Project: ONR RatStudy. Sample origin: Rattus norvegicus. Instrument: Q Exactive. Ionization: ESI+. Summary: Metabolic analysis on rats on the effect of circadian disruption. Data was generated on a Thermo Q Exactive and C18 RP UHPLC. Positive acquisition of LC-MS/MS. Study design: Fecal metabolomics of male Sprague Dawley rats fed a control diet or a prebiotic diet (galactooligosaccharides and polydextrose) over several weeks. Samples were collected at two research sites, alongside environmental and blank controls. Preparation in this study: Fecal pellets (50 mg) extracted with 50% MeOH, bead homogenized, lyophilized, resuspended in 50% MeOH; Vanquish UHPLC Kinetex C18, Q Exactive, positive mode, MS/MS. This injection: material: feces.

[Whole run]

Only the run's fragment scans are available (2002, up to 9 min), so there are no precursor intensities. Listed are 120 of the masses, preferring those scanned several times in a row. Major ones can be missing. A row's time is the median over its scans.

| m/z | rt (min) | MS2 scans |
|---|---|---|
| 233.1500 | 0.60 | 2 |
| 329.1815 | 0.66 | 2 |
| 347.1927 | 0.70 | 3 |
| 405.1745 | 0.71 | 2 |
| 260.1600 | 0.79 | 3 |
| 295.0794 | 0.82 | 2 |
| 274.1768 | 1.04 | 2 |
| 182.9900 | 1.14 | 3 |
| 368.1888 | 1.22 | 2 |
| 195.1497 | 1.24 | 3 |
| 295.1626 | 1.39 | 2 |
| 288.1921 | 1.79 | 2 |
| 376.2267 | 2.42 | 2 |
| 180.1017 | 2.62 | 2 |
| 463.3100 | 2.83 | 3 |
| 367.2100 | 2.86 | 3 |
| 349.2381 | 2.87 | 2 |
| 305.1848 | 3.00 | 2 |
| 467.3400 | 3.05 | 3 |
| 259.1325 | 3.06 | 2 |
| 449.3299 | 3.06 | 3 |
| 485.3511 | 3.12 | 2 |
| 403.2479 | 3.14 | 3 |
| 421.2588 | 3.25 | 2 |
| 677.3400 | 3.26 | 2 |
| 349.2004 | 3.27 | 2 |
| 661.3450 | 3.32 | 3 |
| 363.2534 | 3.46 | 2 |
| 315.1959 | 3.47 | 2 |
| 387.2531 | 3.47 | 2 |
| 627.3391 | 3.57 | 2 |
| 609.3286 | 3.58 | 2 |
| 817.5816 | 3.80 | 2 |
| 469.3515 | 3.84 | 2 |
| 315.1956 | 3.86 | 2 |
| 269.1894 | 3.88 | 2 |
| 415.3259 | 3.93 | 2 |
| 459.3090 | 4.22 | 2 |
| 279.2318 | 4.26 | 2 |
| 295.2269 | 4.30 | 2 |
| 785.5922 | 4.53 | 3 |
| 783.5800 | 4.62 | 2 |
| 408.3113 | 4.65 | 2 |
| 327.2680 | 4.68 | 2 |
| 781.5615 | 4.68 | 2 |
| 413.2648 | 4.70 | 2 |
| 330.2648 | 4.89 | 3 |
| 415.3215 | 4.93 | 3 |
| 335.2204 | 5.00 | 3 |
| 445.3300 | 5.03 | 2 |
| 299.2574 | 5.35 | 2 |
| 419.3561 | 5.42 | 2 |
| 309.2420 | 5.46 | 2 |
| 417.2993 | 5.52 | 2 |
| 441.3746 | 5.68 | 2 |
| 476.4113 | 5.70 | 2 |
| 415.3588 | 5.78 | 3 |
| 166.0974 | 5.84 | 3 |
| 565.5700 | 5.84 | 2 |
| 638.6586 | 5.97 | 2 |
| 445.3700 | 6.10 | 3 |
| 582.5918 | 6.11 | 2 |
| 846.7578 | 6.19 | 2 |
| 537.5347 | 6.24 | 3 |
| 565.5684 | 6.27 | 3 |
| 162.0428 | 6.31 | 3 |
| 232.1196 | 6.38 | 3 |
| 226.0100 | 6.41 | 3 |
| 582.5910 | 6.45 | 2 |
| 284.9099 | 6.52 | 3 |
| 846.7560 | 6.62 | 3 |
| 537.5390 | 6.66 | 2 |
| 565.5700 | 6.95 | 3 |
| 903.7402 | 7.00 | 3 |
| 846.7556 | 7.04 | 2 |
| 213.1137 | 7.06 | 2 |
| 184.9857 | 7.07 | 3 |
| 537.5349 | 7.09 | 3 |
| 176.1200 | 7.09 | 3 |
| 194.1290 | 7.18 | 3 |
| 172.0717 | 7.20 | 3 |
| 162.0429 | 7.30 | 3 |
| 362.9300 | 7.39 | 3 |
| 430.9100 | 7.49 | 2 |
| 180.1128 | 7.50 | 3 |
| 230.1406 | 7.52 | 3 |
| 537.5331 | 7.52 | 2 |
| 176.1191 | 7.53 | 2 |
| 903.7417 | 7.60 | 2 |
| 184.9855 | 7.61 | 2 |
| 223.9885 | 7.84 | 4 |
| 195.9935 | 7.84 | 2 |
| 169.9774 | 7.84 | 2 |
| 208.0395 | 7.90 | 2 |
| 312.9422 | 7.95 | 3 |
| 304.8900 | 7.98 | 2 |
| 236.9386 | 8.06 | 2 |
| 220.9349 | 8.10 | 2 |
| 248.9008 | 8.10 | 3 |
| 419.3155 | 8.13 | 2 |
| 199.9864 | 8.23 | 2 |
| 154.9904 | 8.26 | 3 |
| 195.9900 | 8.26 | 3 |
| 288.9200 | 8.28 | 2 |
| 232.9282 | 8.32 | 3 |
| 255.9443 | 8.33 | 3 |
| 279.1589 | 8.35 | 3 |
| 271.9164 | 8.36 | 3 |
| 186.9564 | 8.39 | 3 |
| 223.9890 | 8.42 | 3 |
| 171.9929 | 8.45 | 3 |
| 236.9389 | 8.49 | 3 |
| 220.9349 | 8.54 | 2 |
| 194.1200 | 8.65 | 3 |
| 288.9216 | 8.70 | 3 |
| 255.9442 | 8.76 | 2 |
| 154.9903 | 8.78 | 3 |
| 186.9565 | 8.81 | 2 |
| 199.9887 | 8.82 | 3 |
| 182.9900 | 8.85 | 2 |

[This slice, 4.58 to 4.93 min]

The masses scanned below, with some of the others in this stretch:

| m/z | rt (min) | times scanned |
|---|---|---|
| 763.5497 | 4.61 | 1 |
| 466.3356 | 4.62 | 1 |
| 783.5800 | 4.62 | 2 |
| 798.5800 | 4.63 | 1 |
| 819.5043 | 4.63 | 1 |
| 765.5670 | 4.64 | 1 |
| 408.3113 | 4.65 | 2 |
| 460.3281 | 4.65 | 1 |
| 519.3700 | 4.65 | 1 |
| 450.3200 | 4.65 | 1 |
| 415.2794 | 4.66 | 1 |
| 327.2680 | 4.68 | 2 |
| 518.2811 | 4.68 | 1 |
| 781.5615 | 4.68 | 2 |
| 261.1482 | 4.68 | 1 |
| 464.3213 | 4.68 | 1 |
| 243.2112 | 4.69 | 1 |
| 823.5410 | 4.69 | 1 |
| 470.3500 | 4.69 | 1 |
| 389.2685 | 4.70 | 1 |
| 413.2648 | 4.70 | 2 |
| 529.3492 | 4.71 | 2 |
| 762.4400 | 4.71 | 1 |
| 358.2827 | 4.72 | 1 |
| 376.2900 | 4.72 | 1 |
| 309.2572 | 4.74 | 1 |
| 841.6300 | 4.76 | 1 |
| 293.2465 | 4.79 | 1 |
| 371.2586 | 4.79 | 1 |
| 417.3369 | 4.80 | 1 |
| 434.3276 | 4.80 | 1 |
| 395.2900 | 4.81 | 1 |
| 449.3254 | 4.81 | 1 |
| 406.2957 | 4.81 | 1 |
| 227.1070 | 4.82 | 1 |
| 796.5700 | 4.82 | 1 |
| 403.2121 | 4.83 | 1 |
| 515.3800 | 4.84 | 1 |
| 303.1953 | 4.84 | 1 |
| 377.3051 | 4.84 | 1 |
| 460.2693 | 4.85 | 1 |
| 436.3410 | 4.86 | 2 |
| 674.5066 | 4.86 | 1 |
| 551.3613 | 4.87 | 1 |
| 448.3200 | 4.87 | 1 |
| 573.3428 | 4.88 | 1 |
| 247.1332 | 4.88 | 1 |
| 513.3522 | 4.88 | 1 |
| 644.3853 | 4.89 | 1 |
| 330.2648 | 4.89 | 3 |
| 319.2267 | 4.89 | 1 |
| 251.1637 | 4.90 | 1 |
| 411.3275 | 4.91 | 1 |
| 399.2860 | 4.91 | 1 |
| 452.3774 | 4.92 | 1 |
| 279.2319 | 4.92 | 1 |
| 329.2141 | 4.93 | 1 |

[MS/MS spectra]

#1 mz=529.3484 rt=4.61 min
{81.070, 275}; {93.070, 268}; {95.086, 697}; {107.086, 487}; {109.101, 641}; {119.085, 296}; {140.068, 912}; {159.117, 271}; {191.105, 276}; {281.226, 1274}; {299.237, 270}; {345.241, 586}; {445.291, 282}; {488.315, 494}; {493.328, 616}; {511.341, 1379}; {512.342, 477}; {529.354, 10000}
C30H50NaO6+; most likely C30H50O6 as [M+Na]+. No structure assigned. A better scan would help confirm this.
Annotated peaks: 81.070 = C6H9+ | 93.070 = C7H9+ | 95.086 = C7H11+ | 107.086 = C8H11+ | 109.101 = C8H13+ | 119.085 = C9H11+ | 159.117 = C12H15+ | 191.105 = C10H16NaO2+ | 345.241 = C20H34NaO3+ | 445.291 = C25H42NaO5+ | 511.341 = C30H48NaO5+ | 529.354 = precursor

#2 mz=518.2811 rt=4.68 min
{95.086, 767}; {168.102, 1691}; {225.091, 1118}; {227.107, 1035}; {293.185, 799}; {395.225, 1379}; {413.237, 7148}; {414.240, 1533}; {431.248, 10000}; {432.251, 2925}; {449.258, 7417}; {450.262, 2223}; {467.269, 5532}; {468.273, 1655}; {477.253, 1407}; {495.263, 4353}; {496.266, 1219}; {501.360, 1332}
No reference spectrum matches. No formula scored well. Small ions: 95.086 C7H11+.

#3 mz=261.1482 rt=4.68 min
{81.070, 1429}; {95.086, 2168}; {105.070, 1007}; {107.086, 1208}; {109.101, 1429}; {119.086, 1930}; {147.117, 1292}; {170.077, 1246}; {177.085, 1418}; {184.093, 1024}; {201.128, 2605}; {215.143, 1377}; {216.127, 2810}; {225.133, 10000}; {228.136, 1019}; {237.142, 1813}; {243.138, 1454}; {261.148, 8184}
C16H21O3+; most likely C16H20O3 as [M+H]+. No structure assigned.

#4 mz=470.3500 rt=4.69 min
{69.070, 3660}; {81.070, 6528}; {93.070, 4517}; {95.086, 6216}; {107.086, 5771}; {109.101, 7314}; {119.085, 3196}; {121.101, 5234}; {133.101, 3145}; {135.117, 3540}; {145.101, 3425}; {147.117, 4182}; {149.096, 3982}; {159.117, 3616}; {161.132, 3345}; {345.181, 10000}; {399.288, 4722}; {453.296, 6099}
Ion formula probably C26H48NO6+. A better scan would help confirm this.
Annotated peaks: 69.070 = C5H9+ | 81.070 = C6H9+ | 93.070 = C7H9+ | 95.086 = C7H11+ | 107.086 = C8H11+ | 109.101 = C8H13+ | 119.085 = C9H11+ | 135.117 = C10H15+ | 145.101 = C11H13+ | 147.117 = C11H15+ | 149.096 = C10H13O+ | 159.117 = C12H15+ | 161.132 = C12H17+ | 399.288 = C26H39O3+

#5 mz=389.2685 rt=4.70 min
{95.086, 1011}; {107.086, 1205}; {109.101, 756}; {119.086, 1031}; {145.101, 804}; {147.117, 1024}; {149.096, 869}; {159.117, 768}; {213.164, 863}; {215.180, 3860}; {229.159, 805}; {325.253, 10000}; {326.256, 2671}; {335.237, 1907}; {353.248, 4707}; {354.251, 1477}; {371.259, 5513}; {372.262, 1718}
[M+H]+ of C24H36O4; a weak lead is 3,12-Diketocholanic acid, CC(CCC(=O)O)C1CCC2C3CCC4CC(=O)CCC4(C)C3CC(=O)C12C or something close to it. Class: Steroids and steroid derivatives.
Chance of each structure for C24H36O4 [M+H]+: 3,12-Diketocholanic acid, CC(CCC(=O)O)C1CCC2C3CCC4CC(=O)CCC4(C)C3CC(=O)C12C: 40% | 7,12-Dioxo-5beta-cholan-24-oic acid, CC(CCC(=O)O)C1CCC2C3C(=O)CC4CCCCC4(C)C3CC(=O)C12C: 4% | none of these: 56%
Annotated peaks: 95.086 = C7H11+ | 107.086 = C8H11+ | 109.101 = C8H13+ | 119.086 = C9H11+ | 145.101 = C11H13+ | 147.117 = C11H15+ | 149.096 = C10H13O+ | 159.117 = C12H15+ | 213.164 = C16H21+ | 215.180 = C16H23+ | 229.159 = C16H21O+ | 325.253 = C23H33O+ | 335.237 = C24H31O+ | 353.248 = C24H33O2+ | 371.259 = C24H35O3+

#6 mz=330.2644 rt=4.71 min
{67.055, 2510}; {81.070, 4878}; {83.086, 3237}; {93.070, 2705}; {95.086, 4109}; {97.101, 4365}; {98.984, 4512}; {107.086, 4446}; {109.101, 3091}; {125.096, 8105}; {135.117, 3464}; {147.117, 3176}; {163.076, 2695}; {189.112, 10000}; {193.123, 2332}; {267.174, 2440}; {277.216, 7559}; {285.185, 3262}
C18H36NO4+; most likely C18H32O4 as [M+NH4]+. No structure assigned. A better scan would help confirm this.
Annotated peaks: 67.055 = C5H7+ | 81.070 = C6H9+ | 83.086 = C6H11+ | 93.070 = C7H9+ | 95.086 = C7H11+ | 97.101 = C7H13+ | 107.086 = C8H11+ | 109.101 = C8H13+ | 125.096 = C8H13O+ | 135.117 = C10H15+ | 147.117 = C11H15+ | 163.076 = C10H11O2+ | 189.112 = C9H17O4+ | 277.216 = C18H29O2+

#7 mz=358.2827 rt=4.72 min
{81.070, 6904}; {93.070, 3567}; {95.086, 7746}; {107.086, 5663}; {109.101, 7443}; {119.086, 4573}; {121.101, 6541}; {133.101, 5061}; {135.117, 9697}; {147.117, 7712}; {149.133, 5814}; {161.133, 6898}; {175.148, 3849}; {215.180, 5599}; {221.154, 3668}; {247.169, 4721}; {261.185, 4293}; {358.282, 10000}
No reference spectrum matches. No formula scored well. Small ions: 161.133 C12H17+, 149.133 C11H17+, 147.117 C11H15+, 135.117 C10H15+, 119.086 C9H11+, 109.101 C8H13+, 107.086 C8H11+, 95.086 C7H11+, 93.070 C7H9+, 81.070 C6H9+.

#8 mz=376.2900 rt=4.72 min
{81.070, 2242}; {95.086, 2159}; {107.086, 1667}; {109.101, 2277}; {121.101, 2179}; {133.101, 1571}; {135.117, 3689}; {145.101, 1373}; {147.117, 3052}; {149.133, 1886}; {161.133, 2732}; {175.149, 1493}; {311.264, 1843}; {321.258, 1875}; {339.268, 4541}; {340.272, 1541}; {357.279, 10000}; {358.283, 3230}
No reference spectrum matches. No formula scored well. Small ions: 161.133 C12H17+, 149.133 C11H17+, 147.117 C11H15+, 145.101 C11H13+, 135.117 C10H15+, 109.101 C8H13+, 107.086 C8H11+, 95.086 C7H11+, 81.070 C6H9+.

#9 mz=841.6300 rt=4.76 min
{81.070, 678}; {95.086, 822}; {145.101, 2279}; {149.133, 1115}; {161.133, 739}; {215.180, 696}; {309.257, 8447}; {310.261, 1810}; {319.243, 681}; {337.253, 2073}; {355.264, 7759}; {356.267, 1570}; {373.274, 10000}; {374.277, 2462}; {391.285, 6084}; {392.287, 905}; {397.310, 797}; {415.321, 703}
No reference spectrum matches. No formula scored well. Small ions: 161.133 C12H17+, 149.133 C11H17+, 145.101 C11H13+, 95.086 C7H11+, 81.070 C6H9+.

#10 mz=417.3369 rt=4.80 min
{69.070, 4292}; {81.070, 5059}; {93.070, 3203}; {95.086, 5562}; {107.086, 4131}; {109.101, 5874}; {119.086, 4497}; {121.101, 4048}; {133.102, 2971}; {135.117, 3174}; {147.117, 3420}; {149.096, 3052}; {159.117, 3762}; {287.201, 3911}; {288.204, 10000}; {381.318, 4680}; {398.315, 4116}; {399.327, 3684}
Composition C27H45O3+; not identified further. Class: Steroids and steroid derivatives.
Annotated peaks: 69.070 = C5H9+ | 81.070 = C6H9+ | 93.070 = C7H9+ | 95.086 = C7H11+ | 107.086 = C8H11+ | 109.101 = C8H13+ | 119.086 = C9H11+ | 135.117 = C10H15+ | 147.117 = C11H15+ | 149.096 = C10H13O+ | 159.117 = C12H15+ | 287.201 = C19H27O2+ | 381.318 = C27H41O+ | 399.327 = C27H43O2+

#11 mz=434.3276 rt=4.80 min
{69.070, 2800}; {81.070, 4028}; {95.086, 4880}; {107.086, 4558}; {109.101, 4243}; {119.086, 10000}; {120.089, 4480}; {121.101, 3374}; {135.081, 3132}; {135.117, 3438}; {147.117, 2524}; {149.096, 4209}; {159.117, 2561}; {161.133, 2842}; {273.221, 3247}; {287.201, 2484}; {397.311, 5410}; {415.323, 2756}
Ion formula probably C26H44NO4+.
Annotated peaks: 69.070 = C5H9+ | 81.070 = C6H9+ | 95.086 = C7H11+ | 107.086 = C8H11+ | 109.101 = C8H13+ | 119.086 = C9H11+ | 135.081 = C9H11O+ | 135.117 = C10H15+ | 147.117 = C11H15+ | 149.096 = C10H13O+ | 159.117 = C12H15+ | 161.133 = C12H17+ | 273.221 = C19H29O+ | 287.201 = C19H27O2+

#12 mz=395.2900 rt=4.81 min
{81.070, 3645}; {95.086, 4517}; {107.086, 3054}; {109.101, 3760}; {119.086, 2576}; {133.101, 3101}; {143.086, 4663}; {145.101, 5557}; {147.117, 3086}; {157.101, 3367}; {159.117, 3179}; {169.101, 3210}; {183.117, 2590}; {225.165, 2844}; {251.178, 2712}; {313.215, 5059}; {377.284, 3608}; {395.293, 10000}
Ion formula probably C22H39N2O4+.
Annotated peaks: 81.070 = C6H9+ | 95.086 = C7H11+ | 107.086 = C8H11+ | 109.101 = C8H13+ | 119.086 = C9H11+ | 143.086 = C11H11+ | 145.101 = C11H13+ | 147.117 = C11H15+ | 157.101 = C12H13+ | 159.117 = C12H15+ | 169.101 = C13H13+ | 183.117 = C14H15+ | 313.215 = C21H29O2+ | 395.293 = precursor

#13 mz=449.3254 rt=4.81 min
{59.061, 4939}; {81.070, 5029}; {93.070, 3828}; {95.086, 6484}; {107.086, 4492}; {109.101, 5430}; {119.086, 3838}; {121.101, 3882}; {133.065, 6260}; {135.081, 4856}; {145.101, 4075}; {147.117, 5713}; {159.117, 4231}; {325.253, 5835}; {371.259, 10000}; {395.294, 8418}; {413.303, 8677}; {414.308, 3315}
C27H45O5+; most likely C27H44O5 as [M+H]+. No structure assigned. Class: Steroids and steroid derivatives.
Annotated peaks: 81.070 = C6H9+ | 93.070 = C7H9+ | 95.086 = C7H11+ | 107.086 = C8H11+ | 109.101 = C8H13+ | 119.086 = C9H11+ | 133.065 = C9H9O+ | 135.081 = C9H11O+ | 145.101 = C11H13+ | 147.117 = C11H15+ | 159.117 = C12H15+ | 371.259 = C24H35O3+ | 395.294 = C27H39O2+

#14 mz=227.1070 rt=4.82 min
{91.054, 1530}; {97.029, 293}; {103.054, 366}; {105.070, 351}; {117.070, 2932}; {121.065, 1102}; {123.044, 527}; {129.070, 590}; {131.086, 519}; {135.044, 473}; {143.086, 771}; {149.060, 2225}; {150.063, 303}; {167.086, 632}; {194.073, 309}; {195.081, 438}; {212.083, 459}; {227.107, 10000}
Tentatively Pinosylvin methyl ether, COc1cc(O)cc(C=Cc2ccccc2)c1 (C15H14O2, [M+H]+). Class: Stilbenes.
Chance of each structure for C15H14O2 [M+H]+: Pinosylvin methyl ether, COc1cc(O)cc(C=Cc2ccccc2)c1: 65% | C=C1C(OC)=CC(=O)C1C=Cc1ccccc1: 4% | 5-methoxy-2-[(E)-2-phenylethenyl]phenol, COc1ccc(C=Cc2ccccc2)c(O)c1: 3% | none of these: 28%
Annotated peaks: 91.054 = C7H7+ | 97.029 = C5H5O2+ | 103.054 = C8H7+ | 105.070 = C8H9+ | 117.070 = C9H9+ | 121.065 = C8H9O+ | 123.044 = C7H7O2+ | 129.070 = C10H9+ | 131.086 = C10H11+ | 135.044 = C8H7O2+ | 143.086 = C11H11+ | 149.060 = C9H9O2+ | 167.086 = C13H11+ | 194.073 = C14H10O+• | 195.081 = C14H11O+ | 212.083 = C14H12O2+• | 227.107 = precursor

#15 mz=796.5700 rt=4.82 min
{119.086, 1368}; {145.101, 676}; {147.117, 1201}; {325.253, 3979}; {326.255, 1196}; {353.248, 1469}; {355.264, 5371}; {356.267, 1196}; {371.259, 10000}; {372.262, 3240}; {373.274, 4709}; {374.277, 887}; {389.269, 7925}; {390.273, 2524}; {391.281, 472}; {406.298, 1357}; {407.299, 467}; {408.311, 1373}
Ion formula probably C48H78NO8+.
Chance of each structure for C48H74O8 [M+NH4]+: CC(CCC(=O)O)C1CCC2C3CCC4CC(OC(=O)CCC(C)C5CCC6C7C(O)CC8CC(O)CCC8(C)C7CC(=O)C56C)CCC4(C)C3CC(=O)C12C (in silico): 13% | none of these: 87%
Annotated peaks: 119.086 = C9H11+ | 145.101 = C11H13+ | 147.117 = C11H15+ | 325.253 = C23H33O+ | 353.248 = C24H33O2+ | 355.264 = C24H35O2+ | 371.259 = C24H35O3+ | 373.274 = C24H37O3+ | 389.269 = C24H37O4+ | 406.298 = C24H40NO4+ | 408.311 = C24H42NO4+

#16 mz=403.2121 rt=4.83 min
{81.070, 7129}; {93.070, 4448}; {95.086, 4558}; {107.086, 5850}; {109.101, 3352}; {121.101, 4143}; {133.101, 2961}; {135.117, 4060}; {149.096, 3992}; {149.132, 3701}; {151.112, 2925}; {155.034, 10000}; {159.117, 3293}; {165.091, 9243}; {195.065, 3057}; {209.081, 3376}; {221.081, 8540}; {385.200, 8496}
Ion formula probably C23H31O6+. A better scan would help confirm this.
Annotated peaks: 81.070 = C6H9+ | 93.070 = C7H9+ | 95.086 = C7H11+ | 107.086 = C8H11+ | 109.101 = C8H13+ | 135.117 = C10H15+ | 149.096 = C10H13O+ | 149.132 = C11H17+ | 151.112 = C10H15O+ | 155.034 = C7H7O4+ | 159.117 = C12H15+ | 165.091 = C10H13O2+ | 195.065 = C10H11O4+ | 209.081 = C11H13O4+ | 221.081 = C12H13O4+ | 385.200 = C23H29O5+

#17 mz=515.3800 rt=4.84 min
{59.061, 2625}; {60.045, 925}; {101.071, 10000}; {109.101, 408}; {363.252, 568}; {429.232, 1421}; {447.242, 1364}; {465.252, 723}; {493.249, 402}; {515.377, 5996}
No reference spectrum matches. No formula scored well. Small ions: 101.071 C4H9N2O+, 60.045 C2H6NO+, 59.061 C2H7N2+.

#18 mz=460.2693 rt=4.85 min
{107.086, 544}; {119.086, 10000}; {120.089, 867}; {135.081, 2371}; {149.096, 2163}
C26H38NO6+; most likely C26H34O6 as [M+NH4]+. No structure assigned. A better scan would help confirm this.
Annotated peaks: 107.086 = C8H11+ | 119.086 = C9H11+ | 135.081 = C9H11O+ | 149.096 = C10H13O+

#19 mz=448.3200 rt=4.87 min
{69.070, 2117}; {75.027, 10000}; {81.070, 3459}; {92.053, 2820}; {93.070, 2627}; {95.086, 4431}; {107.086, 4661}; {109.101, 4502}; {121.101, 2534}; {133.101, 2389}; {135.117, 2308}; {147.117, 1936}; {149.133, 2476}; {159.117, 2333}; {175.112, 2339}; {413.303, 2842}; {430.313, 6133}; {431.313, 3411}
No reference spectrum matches. No formula scored well. Small ions: 159.117 C12H15+, 149.133 C11H17+, 147.117 C11H15+, 135.117 C10H15+, 109.101 C8H13+, 107.086 C8H11+, 95.086 C7H11+, 93.070 C7H9+, 81.070 C6H9+, 69.070 C5H9+.

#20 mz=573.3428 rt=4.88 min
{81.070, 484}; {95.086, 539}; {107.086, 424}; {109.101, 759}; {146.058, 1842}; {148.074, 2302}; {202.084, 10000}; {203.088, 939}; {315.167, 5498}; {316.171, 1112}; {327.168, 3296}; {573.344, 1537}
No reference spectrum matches. No formula scored well. Small ions: 109.101 C8H13+, 95.086 C7H11+.

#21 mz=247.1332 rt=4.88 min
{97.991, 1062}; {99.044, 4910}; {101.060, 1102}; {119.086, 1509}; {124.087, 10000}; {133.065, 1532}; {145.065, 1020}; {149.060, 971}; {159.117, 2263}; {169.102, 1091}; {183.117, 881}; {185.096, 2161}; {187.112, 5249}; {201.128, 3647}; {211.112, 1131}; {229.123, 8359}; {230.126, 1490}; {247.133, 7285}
Composition C15H19O3+; not identified further.
Annotated peaks: 99.044 = C5H7O2+ | 101.060 = C5H9O2+ | 119.086 = C9H11+ | 133.065 = C9H9O+ | 145.065 = C10H9O+ | 149.060 = C9H9O2+ | 159.117 = C12H15+ | 169.102 = C13H13+ | 183.117 = C14H15+ | 185.096 = C13H13O+ | 187.112 = C13H15O+ | 201.128 = C14H17O+ | 211.112 = C15H15O+ | 229.123 = C15H17O2+ | 247.133 = precursor

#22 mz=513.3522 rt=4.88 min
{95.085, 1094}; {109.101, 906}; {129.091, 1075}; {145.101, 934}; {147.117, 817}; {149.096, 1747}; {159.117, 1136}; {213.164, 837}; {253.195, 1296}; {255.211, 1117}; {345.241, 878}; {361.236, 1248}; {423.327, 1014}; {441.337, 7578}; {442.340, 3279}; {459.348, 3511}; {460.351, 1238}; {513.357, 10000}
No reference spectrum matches. No formula scored well. Small ions: 159.117 C12H15+, 147.117 C11H15+, 145.101 C11H13+, 109.101 C8H13+, 95.085 C7H11+.

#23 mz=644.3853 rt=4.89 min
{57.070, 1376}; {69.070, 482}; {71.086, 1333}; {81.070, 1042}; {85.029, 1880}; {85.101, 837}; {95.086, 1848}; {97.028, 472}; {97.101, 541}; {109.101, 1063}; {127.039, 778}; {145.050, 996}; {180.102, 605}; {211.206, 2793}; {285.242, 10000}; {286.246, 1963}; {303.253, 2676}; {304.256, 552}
Ion formula probably C29H58NO14+.
Annotated peaks: 57.070 = C4H9+ | 69.070 = C5H9+ | 71.086 = C5H11+ | 81.070 = C6H9+ | 85.029 = C4H5O2+ | 85.101 = C6H13+ | 95.086 = C7H11+ | 97.028 = C5H5O2+ | 97.101 = C7H13+ | 109.101 = C8H13+ | 127.039 = C6H7O3+ | 145.050 = C6H9O4+ | 180.102 = C10H14NO2+ | 211.206 = C14H27O+ | 285.242 = C17H33O3+ | 303.253 = C17H35O4+

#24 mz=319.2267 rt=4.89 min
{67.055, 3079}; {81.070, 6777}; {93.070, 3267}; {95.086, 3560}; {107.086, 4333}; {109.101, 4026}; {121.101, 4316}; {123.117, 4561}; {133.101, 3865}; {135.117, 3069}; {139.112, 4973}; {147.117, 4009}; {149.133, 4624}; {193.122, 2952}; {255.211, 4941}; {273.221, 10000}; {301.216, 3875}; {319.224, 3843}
Ion formula probably C18H32NaO3+. This ion alone may not settle the call.
Annotated peaks: 67.055 = C5H7+ | 81.070 = C6H9+ | 93.070 = C7H9+ | 95.086 = C7H11+ | 107.086 = C8H11+ | 109.101 = C8H13+ | 123.117 = C9H15+ | 135.117 = C10H15+ | 139.112 = C9H15O+ | 147.117 = C11H15+ | 149.133 = C11H17+ | 193.122 = C12H17O2+ | 301.216 = C18H30NaO2+ | 319.224 = precursor

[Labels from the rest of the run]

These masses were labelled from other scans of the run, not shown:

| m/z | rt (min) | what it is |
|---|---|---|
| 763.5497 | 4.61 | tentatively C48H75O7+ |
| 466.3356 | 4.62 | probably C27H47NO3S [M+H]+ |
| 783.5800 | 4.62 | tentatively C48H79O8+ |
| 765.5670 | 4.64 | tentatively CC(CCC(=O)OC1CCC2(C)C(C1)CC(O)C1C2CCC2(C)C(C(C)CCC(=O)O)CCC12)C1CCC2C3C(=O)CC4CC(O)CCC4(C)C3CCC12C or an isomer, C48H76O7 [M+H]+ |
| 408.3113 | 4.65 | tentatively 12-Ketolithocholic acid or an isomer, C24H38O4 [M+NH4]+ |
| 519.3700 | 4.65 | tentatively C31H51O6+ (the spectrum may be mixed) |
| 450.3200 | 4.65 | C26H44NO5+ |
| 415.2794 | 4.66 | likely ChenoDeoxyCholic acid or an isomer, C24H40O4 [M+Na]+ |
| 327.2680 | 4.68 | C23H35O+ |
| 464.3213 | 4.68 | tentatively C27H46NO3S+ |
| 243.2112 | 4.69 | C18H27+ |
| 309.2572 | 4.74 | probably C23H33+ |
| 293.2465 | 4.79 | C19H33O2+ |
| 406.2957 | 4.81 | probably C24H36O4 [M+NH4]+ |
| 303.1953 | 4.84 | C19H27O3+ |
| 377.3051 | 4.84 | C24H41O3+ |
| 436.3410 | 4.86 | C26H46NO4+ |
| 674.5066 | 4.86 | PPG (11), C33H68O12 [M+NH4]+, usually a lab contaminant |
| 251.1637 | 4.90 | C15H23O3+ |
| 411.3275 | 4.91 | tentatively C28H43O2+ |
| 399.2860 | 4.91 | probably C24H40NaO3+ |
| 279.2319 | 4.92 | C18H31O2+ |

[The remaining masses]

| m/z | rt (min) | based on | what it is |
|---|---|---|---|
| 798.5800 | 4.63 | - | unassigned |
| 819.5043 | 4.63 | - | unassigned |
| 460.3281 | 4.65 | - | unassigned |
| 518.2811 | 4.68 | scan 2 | unassigned |
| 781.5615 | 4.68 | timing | probably [2M+H]+ of the molecule that gives 408.3113 (tentatively 12-Ketolithocholic acid or an isomer) |
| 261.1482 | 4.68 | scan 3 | probably C16H20O3 [M+H]+ |
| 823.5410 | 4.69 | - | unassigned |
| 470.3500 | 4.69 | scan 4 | tentatively C26H48NO6+ |
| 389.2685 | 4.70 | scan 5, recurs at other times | tentatively 3,12-Diketocholanic acid or an isomer, C24H36O4 [M+H]+ (perhaps background, or a peak's tail) |
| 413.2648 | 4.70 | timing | probably [M+Na]+ of the molecule that gives 408.3113 (tentatively 12-Ketolithocholic acid or an isomer) |
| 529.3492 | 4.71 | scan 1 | probably C30H50O6 [M+Na]+ |
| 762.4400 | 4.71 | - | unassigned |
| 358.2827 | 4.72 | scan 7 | unassigned |
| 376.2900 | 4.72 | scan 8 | unassigned |
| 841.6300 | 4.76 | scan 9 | unassigned |
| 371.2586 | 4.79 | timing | probably [M+H-H2O]+ of the molecule that gives 406.2957 (C24H36O4) |
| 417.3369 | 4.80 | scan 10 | C27H45O3+ |
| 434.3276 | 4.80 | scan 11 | tentatively C26H44NO4+ |
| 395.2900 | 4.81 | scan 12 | tentatively C22H39N2O4+ |
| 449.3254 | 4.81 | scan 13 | probably C27H44O5 [M+H]+ |
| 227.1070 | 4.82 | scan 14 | tentatively Pinosylvin methyl ether, C15H14O2 [M+H]+ |
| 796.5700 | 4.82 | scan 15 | tentatively C48H78NO8+ |
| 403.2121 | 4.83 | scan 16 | tentatively C23H31O6+ |
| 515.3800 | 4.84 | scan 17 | unassigned |
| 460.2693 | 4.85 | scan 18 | probably C26H34O6 [M+NH4]+ |
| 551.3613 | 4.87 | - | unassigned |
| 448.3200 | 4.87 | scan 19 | unassigned |
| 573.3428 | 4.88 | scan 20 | unassigned |
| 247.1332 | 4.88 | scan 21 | C15H19O3+ |
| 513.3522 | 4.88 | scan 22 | unassigned |
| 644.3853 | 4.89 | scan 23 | tentatively C29H58NO14+ |
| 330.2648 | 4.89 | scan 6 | probably C18H32O4 [M+NH4]+ |
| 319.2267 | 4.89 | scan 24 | tentatively C18H32NaO3+ |
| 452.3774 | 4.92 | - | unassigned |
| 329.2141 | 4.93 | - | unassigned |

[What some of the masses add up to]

- At 4.65 min, 3 masses probably come from one molecule, tentatively 12-Ketolithocholic acid or an isomer (C24H38O4): 408.3113 [M+NH4]+, 413.2648 [M+Na]+ and 781.5615 [2M+H]+.
- At 4.81 min, 2 masses probably come from one molecule, C24H36O4: 406.2957 [M+NH4]+ and 371.2586 [M+H-H2O]+.